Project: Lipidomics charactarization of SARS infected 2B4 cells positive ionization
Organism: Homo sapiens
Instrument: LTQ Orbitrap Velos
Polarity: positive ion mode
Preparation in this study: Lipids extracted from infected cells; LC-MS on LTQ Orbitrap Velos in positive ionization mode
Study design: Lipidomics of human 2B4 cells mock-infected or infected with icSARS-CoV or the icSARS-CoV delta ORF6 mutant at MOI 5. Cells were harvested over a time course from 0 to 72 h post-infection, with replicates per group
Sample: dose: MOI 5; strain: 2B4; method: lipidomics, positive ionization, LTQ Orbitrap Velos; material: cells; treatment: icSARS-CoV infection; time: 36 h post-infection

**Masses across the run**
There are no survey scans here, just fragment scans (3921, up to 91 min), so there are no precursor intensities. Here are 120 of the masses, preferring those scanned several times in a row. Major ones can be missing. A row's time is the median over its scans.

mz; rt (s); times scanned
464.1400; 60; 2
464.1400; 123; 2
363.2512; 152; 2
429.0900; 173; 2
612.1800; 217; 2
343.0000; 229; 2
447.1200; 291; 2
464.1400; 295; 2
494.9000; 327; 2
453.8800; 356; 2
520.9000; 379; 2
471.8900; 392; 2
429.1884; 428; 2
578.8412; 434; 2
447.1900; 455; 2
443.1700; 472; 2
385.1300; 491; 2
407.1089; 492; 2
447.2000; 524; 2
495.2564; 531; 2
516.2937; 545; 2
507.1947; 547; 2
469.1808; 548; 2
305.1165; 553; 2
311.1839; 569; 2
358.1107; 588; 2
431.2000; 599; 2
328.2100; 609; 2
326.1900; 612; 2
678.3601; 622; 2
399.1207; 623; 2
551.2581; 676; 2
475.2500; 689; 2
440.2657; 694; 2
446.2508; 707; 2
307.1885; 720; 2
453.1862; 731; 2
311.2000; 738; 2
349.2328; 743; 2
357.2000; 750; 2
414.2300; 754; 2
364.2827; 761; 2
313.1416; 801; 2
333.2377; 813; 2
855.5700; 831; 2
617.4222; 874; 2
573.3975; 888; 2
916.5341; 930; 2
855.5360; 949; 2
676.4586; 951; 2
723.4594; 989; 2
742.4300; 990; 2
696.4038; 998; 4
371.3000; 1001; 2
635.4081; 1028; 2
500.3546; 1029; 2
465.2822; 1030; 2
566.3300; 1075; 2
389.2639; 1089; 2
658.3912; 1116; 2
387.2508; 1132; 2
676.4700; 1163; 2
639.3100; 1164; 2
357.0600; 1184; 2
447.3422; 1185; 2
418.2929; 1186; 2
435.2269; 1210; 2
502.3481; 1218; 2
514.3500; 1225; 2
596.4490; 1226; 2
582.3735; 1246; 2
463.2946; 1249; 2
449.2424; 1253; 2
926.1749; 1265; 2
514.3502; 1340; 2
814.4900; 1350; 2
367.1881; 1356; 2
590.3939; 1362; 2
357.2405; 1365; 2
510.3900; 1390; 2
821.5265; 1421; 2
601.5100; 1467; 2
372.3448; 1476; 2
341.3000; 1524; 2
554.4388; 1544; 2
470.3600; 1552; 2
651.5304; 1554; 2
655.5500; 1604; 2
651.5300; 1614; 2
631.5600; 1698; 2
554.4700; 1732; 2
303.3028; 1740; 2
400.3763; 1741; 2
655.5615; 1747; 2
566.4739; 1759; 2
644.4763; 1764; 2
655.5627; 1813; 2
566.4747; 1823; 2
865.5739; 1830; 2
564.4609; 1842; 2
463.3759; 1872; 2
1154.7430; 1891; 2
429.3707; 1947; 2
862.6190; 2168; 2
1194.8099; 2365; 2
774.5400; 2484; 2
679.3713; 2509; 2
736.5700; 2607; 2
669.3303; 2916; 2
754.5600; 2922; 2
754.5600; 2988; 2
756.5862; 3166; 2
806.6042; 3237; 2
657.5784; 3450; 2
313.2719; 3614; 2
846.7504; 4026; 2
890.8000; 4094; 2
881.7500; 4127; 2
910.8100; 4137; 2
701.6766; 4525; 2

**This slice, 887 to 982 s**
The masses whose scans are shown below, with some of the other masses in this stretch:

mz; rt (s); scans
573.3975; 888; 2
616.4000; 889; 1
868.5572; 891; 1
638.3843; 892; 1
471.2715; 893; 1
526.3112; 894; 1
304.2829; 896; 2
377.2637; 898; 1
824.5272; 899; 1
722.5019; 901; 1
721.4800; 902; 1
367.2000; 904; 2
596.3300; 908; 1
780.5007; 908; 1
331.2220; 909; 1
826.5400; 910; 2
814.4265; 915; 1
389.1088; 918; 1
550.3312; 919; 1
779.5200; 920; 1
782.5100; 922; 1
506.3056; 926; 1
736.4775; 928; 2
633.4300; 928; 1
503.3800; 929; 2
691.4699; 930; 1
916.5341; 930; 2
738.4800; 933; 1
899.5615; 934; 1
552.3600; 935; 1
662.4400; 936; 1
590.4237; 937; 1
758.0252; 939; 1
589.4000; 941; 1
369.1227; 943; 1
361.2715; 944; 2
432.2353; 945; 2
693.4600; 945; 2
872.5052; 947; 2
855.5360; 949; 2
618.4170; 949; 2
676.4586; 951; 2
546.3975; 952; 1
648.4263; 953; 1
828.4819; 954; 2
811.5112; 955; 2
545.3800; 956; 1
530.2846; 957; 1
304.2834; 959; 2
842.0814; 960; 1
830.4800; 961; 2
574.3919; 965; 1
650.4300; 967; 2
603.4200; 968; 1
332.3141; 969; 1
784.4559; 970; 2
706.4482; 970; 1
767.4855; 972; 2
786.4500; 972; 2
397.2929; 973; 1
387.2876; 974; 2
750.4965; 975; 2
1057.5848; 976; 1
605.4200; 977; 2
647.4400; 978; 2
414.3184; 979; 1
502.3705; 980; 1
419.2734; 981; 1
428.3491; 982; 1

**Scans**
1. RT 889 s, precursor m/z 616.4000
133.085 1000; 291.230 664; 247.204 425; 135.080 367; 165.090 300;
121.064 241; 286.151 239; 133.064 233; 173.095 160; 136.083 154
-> Low-mass fragments fit 135.080 C9H11O+, 133.085 C6H13O3+, 121.064 C8H9O+. Often a marker: 133.085 (polyethylene glycol unit); isomers are possible.

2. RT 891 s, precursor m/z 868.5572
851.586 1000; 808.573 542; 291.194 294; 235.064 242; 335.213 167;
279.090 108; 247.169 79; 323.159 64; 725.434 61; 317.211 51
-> The ion is C43H82NO16+. This scan alone may not settle the call.

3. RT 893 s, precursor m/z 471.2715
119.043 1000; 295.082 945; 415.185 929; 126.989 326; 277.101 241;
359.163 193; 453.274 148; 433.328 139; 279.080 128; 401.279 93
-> Tentative composition C28H39O6+. This scan alone may not settle the call. Much of the strong signal is not assigned to this ion.

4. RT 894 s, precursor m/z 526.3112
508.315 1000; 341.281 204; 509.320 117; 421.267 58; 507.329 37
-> The ion is C24H49NO9P+. This scan alone may not settle the call. Much of the strong signal is not assigned to this ion.

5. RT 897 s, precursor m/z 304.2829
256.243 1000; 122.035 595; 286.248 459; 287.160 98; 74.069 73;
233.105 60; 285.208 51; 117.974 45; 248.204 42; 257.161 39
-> Tentative composition C17H38NO3+. This scan alone may not settle the call.

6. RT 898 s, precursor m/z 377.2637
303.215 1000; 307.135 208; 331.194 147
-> Tentative composition C21H38NaO4+. This scan alone may not settle the call. Much of the strong signal is not assigned to this ion.

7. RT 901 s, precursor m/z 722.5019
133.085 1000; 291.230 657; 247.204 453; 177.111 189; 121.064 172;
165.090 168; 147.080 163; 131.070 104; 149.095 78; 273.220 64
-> Assigned ions: 291.230 C19H31O2+, 133.085 C6H13O3+. [M+NH4]+ of C37H68O12; a weak lead is CCCCCCCCCc1ccc(OCCOCCOCCOCCOCCOCCOCCOCCOCCOCCOCCO)cc1 or something close to it. (p = 0.53). Likely class: Phenol ethers.
Possible structures for C37H68O12 [M+NH4]+ (probability):
  CCCCCCCCCc1ccc(OCCOCCOCCOCCOCCOCCOCCOCCOCCOCCOCCO)cc1 0.39
  CCCCCCC(C)(C)c1ccc(OCCOCCOCCOCCOCCOCCOCCOCCOCCOCCOCCO)cc1 0.05
  CCC(C)CCC(CC)c1ccc(OCCOCCOCCOCCOCCOCCOCCOCCOCCOCCOCCO)cc1 0.05
  CCCCCC(C)(CC)c1ccc(OCCOCCOCCOCCOCCOCCOCCOCCOCCOCCOCCO)cc1 0.04
  other 0.47

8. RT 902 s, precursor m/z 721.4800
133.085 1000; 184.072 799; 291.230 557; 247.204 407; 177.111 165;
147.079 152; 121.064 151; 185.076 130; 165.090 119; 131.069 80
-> Low-mass fragments fit 133.085 C6H13O3+. Often a marker: 133.085 (polyethylene glycol unit); isomers are possible.

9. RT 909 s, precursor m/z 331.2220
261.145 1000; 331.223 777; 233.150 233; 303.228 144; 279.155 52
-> Losses from the precursor: CO to 303.228. Ranked ion formulas (unconfirmed): C19H32NaO3+ 0.31.

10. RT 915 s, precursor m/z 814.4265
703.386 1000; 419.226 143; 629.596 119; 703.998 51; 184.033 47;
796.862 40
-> The ion is C51H60NO8+. (p = 0.93) Likely class: Benzene and substituted derivatives. This scan alone may not settle the call.

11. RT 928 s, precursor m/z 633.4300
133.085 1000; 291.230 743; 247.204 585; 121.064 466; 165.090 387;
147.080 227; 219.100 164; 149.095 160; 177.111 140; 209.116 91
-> Fragments: 291.230 C19H31O2+, 247.204 C17H27O+, 165.090 C10H13O2+, 147.080 C10H11O+, 133.085 C6H13O3+, 121.064 C8H9O+. Tentative composition C32H61N2O10+. (p = 0.57).
Possible structures for C32H57NO10 [M+NH4]+ (probability):
  CCCCCCCCCc1ccc(OCCOCCOCCOCCOCCOCCOCCOCCOC(N)=O)cc1 (in silico) 0.18
  other 0.82

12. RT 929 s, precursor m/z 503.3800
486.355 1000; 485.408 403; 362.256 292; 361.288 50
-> Losses from the precursor: NH3 to 486.355. Tentative composition C30H51N2O4+. This scan alone may not settle the call. (p = 0.60)

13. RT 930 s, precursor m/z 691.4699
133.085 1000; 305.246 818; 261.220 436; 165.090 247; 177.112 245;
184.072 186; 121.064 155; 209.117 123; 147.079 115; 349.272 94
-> Low-mass fragments fit 133.085 C6H13O3+. Often a marker: 133.085 (polyethylene glycol unit); isomers are possible.

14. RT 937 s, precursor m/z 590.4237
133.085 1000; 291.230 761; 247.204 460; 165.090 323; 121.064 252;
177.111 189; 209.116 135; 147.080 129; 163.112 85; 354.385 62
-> Assigned ions: 291.230 C19H31O2+, 247.204 C17H27O+, 165.090 C10H13O2+. [M+NH4]+ of C31H56O9; a weak lead is CCCCCCCCCc1ccc(OCCOCCOCCOCCOCCOCCOCCOCCO)cc1 or something close to it. (p = 0.52).
Possible structures for C31H56O9 [M+NH4]+ (probability):
  CCCCCCCCCc1ccc(OCCOCCOCCOCCOCCOCCOCCOCCO)cc1 0.29
  CCC(C)CCC(CC)c1ccc(OCCOCCOCCOCCOCCOCCOCCOCCO)cc1 0.04
  CCCCCCC(C)(C)c1ccc(OCCOCCOCCOCCOCCOCCOCCOCCO)cc1 0.04
  CCCCC(CCCC)c1ccc(OCCOCCOCCOCCOCCOCCOCCOCCO)cc1 0.03
  other 0.60

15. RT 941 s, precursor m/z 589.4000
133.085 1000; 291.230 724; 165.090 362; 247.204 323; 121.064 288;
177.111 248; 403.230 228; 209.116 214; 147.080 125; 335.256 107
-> Assigned ions: 291.230 C19H31O2+, 165.090 C10H13O2+, 133.085 C6H13O3+. Likely formula C30H53NO9 ([M+NH4]+, ion C30H57N2O9+). (p = 0.80).
Possible structures for C30H53NO9 [M+NH4]+ (probability):
  CCCCCCCCCc1ccc(OCCOCCOCCOCCOCCOCCOCCOC(N)=O)cc1 (in silico) 0.11
  other 0.89

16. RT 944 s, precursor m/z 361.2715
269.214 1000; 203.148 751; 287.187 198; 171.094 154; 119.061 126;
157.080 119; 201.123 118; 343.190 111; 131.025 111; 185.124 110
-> Tentative composition C23H37O3+. Much of the strong signal is not assigned to this ion.

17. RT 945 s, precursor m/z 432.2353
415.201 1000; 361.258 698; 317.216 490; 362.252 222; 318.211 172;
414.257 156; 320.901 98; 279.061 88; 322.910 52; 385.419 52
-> Tentative composition C24H34NO6+. This scan alone may not settle the call.

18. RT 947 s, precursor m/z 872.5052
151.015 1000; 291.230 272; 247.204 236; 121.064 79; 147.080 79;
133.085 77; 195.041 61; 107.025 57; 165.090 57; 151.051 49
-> Low-mass fragments fit 133.085 C6H13O3+, 121.064 C8H9O+.

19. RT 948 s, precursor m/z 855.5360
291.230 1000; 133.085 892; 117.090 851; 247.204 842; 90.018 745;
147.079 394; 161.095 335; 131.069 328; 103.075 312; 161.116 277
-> Low-mass fragments fit 133.085 C6H13O3+, 117.090 C6H13O2+, 103.075 C5H11O2+. Often a marker: 133.085 (polyethylene glycol unit); isomers are possible.

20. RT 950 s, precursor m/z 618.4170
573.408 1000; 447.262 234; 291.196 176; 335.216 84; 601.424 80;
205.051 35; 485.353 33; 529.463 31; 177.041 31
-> The ion is C32H60NO10+. This scan alone may not settle the call. Much of the strong signal is not assigned to this ion.

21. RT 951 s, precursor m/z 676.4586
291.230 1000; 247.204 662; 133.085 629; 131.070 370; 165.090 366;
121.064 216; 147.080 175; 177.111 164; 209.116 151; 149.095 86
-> Assigned ions: 291.230 C19H31O2+, 247.204 C17H27O+, 133.085 C6H13O3+. [M+NH4]+ of C35H62O11; a weak lead is CCCCCCCCCc1ccc(OCCOCCOCCOCCOCCOCCOCCOCCOCCOCC=O)cc1 or something close to it. (p = 0.52) Likely class: Phenol ethers.

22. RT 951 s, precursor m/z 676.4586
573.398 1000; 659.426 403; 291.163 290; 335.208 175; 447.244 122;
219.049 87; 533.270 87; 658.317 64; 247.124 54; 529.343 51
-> [M+NH4]+ of C35H62O11; a weak lead is CCCCCCCCCc1ccc(OCCOCCOCCOCCOCCOCCOCCOCCOCCOCC=O)cc1 or something close to it. This scan alone may not settle the call. (p = 0.52)

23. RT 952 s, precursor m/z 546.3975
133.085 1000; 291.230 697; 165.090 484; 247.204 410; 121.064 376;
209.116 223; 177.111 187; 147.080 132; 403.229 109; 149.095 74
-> Fragments: 291.230 C19H31O2+, 247.204 C17H27O+, 209.116 C12H17O3+, 165.090 C10H13O2+, 147.080 C10H11O+, 121.064 C8H9O+. [M+NH4]+ of C29H52O8; a weak lead is CCCCCCCCCc1ccc(OCCOCCOCCOCCOCCOCCOCCO)cc1 or something close to it. (p = 0.51).
Possible structures for C29H52O8 [M+NH4]+ (probability):
  CCCCCCCCCc1ccc(OCCOCCOCCOCCOCCOCCOCCO)cc1 0.17
  CCCCCCC(C)(C)c1ccc(OCCOCCOCCOCCOCCOCCOCCO)cc1 0.17
  other 0.66

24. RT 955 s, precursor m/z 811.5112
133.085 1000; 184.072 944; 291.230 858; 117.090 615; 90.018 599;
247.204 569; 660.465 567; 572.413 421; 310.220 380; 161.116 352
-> Low-mass fragments fit 161.116 C8H17O3+, 133.085 C6H13O3+, 117.090 C6H13O2+. Often a marker: 133.085 (polyethylene glycol unit); isomers are possible.

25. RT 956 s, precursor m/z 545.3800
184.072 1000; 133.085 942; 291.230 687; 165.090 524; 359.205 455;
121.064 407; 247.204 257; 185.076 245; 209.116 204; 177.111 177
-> Low-mass fragments fit 133.085 C6H13O3+. Often a marker: 133.085 (polyethylene glycol unit); isomers are possible.

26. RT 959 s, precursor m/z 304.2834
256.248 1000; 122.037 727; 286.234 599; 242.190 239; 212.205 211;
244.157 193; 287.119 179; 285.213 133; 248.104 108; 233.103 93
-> The ion is C17H38NO3+. This scan alone may not settle the call. Much of the strong signal is not assigned to this ion.

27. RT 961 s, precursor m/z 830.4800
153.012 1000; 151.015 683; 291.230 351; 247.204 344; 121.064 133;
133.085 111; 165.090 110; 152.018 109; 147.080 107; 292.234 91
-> Low-mass fragments fit 133.085 C6H13O3+, 121.064 C8H9O+.

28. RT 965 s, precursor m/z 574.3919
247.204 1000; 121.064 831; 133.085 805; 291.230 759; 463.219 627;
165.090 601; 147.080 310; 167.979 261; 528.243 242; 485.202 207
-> Fragment formulas: 291.230 C19H31O2+, 247.204 C17H27O+, 133.085 C6H13O3+, 121.064 C8H9O+. Tentatively CCCCCCCCCc1ccc(OCCOCCOCCOCCOCCOCCOCCC(=O)O)cc1 (C30H52O9, [M+NH4]+). (p = 0.56).
Possible structures for C30H52O9 [M+NH4]+ (probability):
  CCCCCCCCCc1ccc(OCCOCCOCCOCCOCCOCCOCCC(=O)O)cc1 0.56
  CCCCCCCCCc1ccc(OCCOCCOCCOCCOCCOCCOCC(=O)OC)cc1 0.04
  other 0.40

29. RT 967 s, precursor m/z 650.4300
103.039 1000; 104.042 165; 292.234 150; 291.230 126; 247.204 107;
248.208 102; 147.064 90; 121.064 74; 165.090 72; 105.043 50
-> Low-mass fragments fit 121.064 C8H9O+, 103.039 C4H7O3+.

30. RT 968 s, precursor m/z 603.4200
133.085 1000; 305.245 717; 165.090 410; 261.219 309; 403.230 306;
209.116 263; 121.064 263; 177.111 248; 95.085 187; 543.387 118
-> Low-mass fragments fit 133.085 C6H13O3+, 121.064 C8H9O+, 95.085 C7H11+. Often a marker: 133.085 (polyethylene glycol unit); isomers are possible. Ranked ion formulas (unconfirmed): C34H60NaO7+ 0.30.

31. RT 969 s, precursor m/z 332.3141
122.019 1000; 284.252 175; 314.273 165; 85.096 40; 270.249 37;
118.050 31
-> The ion is C19H42NO3+. This scan alone may not settle the call. Much of the strong signal is not assigned to this ion.

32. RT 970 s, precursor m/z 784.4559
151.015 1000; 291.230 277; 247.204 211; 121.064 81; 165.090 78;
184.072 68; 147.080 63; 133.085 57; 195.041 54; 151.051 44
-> Low-mass fragments fit 133.085 C6H13O3+, 121.064 C8H9O+.

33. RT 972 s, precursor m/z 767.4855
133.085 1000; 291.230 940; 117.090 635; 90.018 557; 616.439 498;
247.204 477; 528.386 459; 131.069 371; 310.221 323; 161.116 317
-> Low-mass fragments fit 161.116 C8H17O3+, 133.085 C6H13O3+, 131.069 C6H11O3+, 117.090 C6H13O2+. Often a marker: 133.085 (polyethylene glycol unit); isomers are possible.

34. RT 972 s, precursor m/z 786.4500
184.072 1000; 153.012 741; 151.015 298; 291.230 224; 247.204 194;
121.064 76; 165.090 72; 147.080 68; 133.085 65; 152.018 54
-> Low-mass fragments fit 133.085 C6H13O3+, 121.064 C8H9O+.

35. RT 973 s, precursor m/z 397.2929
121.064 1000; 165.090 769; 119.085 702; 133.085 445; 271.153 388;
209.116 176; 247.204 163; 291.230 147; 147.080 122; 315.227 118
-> Peaks explained: 165.090 C10H13O2+, 121.064 C8H9O+, 119.085 C9H11+. Likely formula C23H40O5 ([M+H]+, ion C23H41O5+). (p = 0.94).
Possible structures for C23H40O5 [M+H]+ (probability):
  CCCCCCC(C)(C)c1ccc(OCCOCCOCCOCCO)cc1 0.25
  nonoxynol 4, CCCCCCCCCc1ccc(OCCOCCOCCOCCO)cc1 0.19
  other 0.56

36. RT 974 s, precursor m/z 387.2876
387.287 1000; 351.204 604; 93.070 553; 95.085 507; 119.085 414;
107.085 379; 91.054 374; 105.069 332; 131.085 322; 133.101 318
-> Assigned ions: 119.085 C9H11+, 95.085 C7H11+, 93.070 C7H9+. The ion is C25H39O3+. (p = 0.99)

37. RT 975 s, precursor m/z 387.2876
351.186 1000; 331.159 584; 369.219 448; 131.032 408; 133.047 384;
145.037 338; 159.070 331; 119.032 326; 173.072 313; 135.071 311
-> The ion is C25H39O3+. This scan alone may not settle the call. Much of the strong signal is not assigned to this ion.

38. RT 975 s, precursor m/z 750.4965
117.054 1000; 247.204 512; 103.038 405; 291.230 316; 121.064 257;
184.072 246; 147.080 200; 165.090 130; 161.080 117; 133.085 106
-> Likely CCCCCCCCCc1ccc(OCCOCCOCCOCCOCCOCCOCCOCCOCCOCCOCC(=O)OC)cc1 (C38H68O13, [M+NH4]+). (p = 0.72). Likely class: Phenol ethers.
Possible structures for C38H68O13 [M+NH4]+ (probability):
  CCCCCCCCCc1ccc(OCCOCCOCCOCCOCCOCCOCCOCCOCCOCCOCC(=O)OC)cc1 0.72
  CCCCCCCCCc1ccc(OCCOCCOCCOCCOCCOCCOCCOCCOCCOCCOCCC(=O)O)cc1 0.05
  other 0.23

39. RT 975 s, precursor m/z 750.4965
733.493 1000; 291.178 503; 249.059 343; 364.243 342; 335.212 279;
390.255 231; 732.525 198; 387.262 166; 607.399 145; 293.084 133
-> The ion is C38H72NO13+. (p = 0.96) Likely class: Phenol ethers. This scan alone may not settle the call.

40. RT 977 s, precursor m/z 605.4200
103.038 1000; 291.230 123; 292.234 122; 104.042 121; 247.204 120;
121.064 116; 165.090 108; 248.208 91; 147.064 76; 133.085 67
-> Low-mass fragments fit 133.085 C6H13O3+, 121.064 C8H9O+, 103.038 C4H7O3+.

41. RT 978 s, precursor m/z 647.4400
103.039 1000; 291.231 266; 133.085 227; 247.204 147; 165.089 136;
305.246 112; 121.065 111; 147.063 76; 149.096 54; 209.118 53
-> Low-mass fragments fit 149.096 C10H13O+, 133.085 C6H13O3+, 121.065 C8H9O+, 103.039 C4H7O3+. Often a marker: 133.085 (polyethylene glycol unit); isomers are possible.

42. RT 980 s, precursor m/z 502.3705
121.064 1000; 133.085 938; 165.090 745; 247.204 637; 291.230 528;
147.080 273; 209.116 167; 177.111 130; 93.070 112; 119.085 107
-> Assigned ions: 247.204 C17H27O+, 165.090 C10H13O2+, 121.064 C8H9O+. [M+NH4]+ of C27H48O7; a weak lead is CCCCCCCCCc1ccc(OCCOCCOCCOCCOCCOCCO)cc1 or something close to it. (p = 0.51). Likely class: Benzene and substituted derivatives.
Possible structures for C27H48O7 [M+NH4]+ (probability):
  CCCCCCCCCc1ccc(OCCOCCOCCOCCOCCOCCO)cc1 0.37
  CCCCCCC(C)(C)c1ccc(OCCOCCOCCOCCOCCOCCO)cc1 0.29
  CCC(C)CCC(CC)c1ccc(OCCOCCOCCOCCOCCOCCO)cc1 0.04
  other 0.30

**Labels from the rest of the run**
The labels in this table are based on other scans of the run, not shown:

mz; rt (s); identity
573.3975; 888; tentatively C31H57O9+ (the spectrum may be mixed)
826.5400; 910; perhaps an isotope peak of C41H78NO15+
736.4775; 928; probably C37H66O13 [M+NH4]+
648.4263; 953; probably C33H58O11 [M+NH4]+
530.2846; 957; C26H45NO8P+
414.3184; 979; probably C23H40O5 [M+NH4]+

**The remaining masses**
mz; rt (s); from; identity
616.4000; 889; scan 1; not assigned
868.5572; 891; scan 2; probably C43H82NO16+
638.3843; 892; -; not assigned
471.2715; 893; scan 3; tentatively C28H39O6+ (the spectrum may be mixed)
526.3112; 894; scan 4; probably C24H49NO9P+ (the spectrum may be mixed)
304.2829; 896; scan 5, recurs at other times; tentatively C17H38NO3+ (perhaps background, or a peak's tail)
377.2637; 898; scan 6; tentatively C21H38NaO4+ (the spectrum may be mixed)
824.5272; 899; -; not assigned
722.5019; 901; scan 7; tentatively CCCCCCCCCc1ccc(OCCOCCOCCOCCOCCOCCOCCOCCOCCOCCOCCO)cc1 or an isomer, C37H68O12 [M+NH4]+, usually a lab contaminant
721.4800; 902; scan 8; not assigned
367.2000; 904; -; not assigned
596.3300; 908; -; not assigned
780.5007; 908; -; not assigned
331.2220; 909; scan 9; not assigned
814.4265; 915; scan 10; probably C51H60NO8+
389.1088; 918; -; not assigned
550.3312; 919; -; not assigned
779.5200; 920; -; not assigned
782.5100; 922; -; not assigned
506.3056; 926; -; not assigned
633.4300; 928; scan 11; tentatively C32H61N2O10+
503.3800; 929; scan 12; tentatively C30H51N2O4+
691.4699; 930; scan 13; not assigned
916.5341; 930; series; likely an ethoxylated polymer, in a series with steps of C2H4O
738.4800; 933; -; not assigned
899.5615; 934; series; likely an ethoxylated polymer, in a series with steps of C2H4O
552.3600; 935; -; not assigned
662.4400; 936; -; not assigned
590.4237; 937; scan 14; tentatively CCCCCCCCCc1ccc(OCCOCCOCCOCCOCCOCCOCCOCCO)cc1 or an isomer, C31H56O9 [M+NH4]+, usually a lab contaminant
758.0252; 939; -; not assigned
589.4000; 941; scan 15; probably C30H53NO9 [M+NH4]+
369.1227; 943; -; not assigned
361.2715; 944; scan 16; tentatively C23H37O3+ (the spectrum may be mixed)
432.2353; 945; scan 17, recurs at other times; tentatively C24H34NO6+ (perhaps background, or a peak's tail)
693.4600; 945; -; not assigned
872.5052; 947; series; likely an ethoxylated polymer, in a series with steps of C2H4O
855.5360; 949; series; likely an ethoxylated polymer, in a series with steps of C2H4O
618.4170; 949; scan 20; probably C32H60NO10+ (the spectrum may be mixed)
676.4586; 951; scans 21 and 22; tentatively CCCCCCCCCc1ccc(OCCOCCOCCOCCOCCOCCOCCOCCOCCOCC=O)cc1 or an isomer, C35H62O11 [M+NH4]+, usually a lab contaminant
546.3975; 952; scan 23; tentatively CCCCCCCCCc1ccc(OCCOCCOCCOCCOCCOCCOCCO)cc1 or an isomer, C29H52O8 [M+NH4]+, usually a lab contaminant
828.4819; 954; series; likely an ethoxylated polymer, in a series with steps of C2H4O
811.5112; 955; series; likely an ethoxylated polymer, in a series with steps of C2H4O
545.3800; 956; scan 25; not assigned
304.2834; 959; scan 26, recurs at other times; probably C17H38NO3+ (the spectrum may be mixed) (perhaps background, or a peak's tail)
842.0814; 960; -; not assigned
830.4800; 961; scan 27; not assigned
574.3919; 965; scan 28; tentatively CCCCCCCCCc1ccc(OCCOCCOCCOCCOCCOCCOCCC(=O)O)cc1, C30H52O9 [M+NH4]+, usually a lab contaminant
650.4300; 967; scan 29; not assigned
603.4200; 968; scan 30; not assigned
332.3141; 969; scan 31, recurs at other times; probably C19H42NO3+ (the spectrum may be mixed) (perhaps background, or a peak's tail)
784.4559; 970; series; likely an ethoxylated polymer, in a series with steps of C2H4O
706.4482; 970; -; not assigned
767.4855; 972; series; likely an ethoxylated polymer, in a series with steps of C2H4O
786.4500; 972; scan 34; not assigned
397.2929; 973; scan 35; probably C23H40O5 [M+H]+
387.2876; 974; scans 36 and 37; C25H39O3+
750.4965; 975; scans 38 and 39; likely CCCCCCCCCc1ccc(OCCOCCOCCOCCOCCOCCOCCOCCOCCOCCOCC(=O)OC)cc1, C38H68O13 [M+NH4]+, usually a lab contaminant
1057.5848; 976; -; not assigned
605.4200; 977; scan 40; not assigned
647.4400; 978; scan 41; not assigned
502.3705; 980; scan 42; tentatively CCCCCCCCCc1ccc(OCCOCCOCCOCCOCCOCCO)cc1 or an isomer, C27H48O7 [M+NH4]+, usually a lab contaminant
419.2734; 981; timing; probably [M+Na]+ of the molecule that gives 414.3184 (C23H40O5)
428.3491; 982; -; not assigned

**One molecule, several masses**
- At 979 s, 2 masses probably come from one molecule, C23H40O5: 414.3184 [M+NH4]+ and 419.2734 [M+Na]+.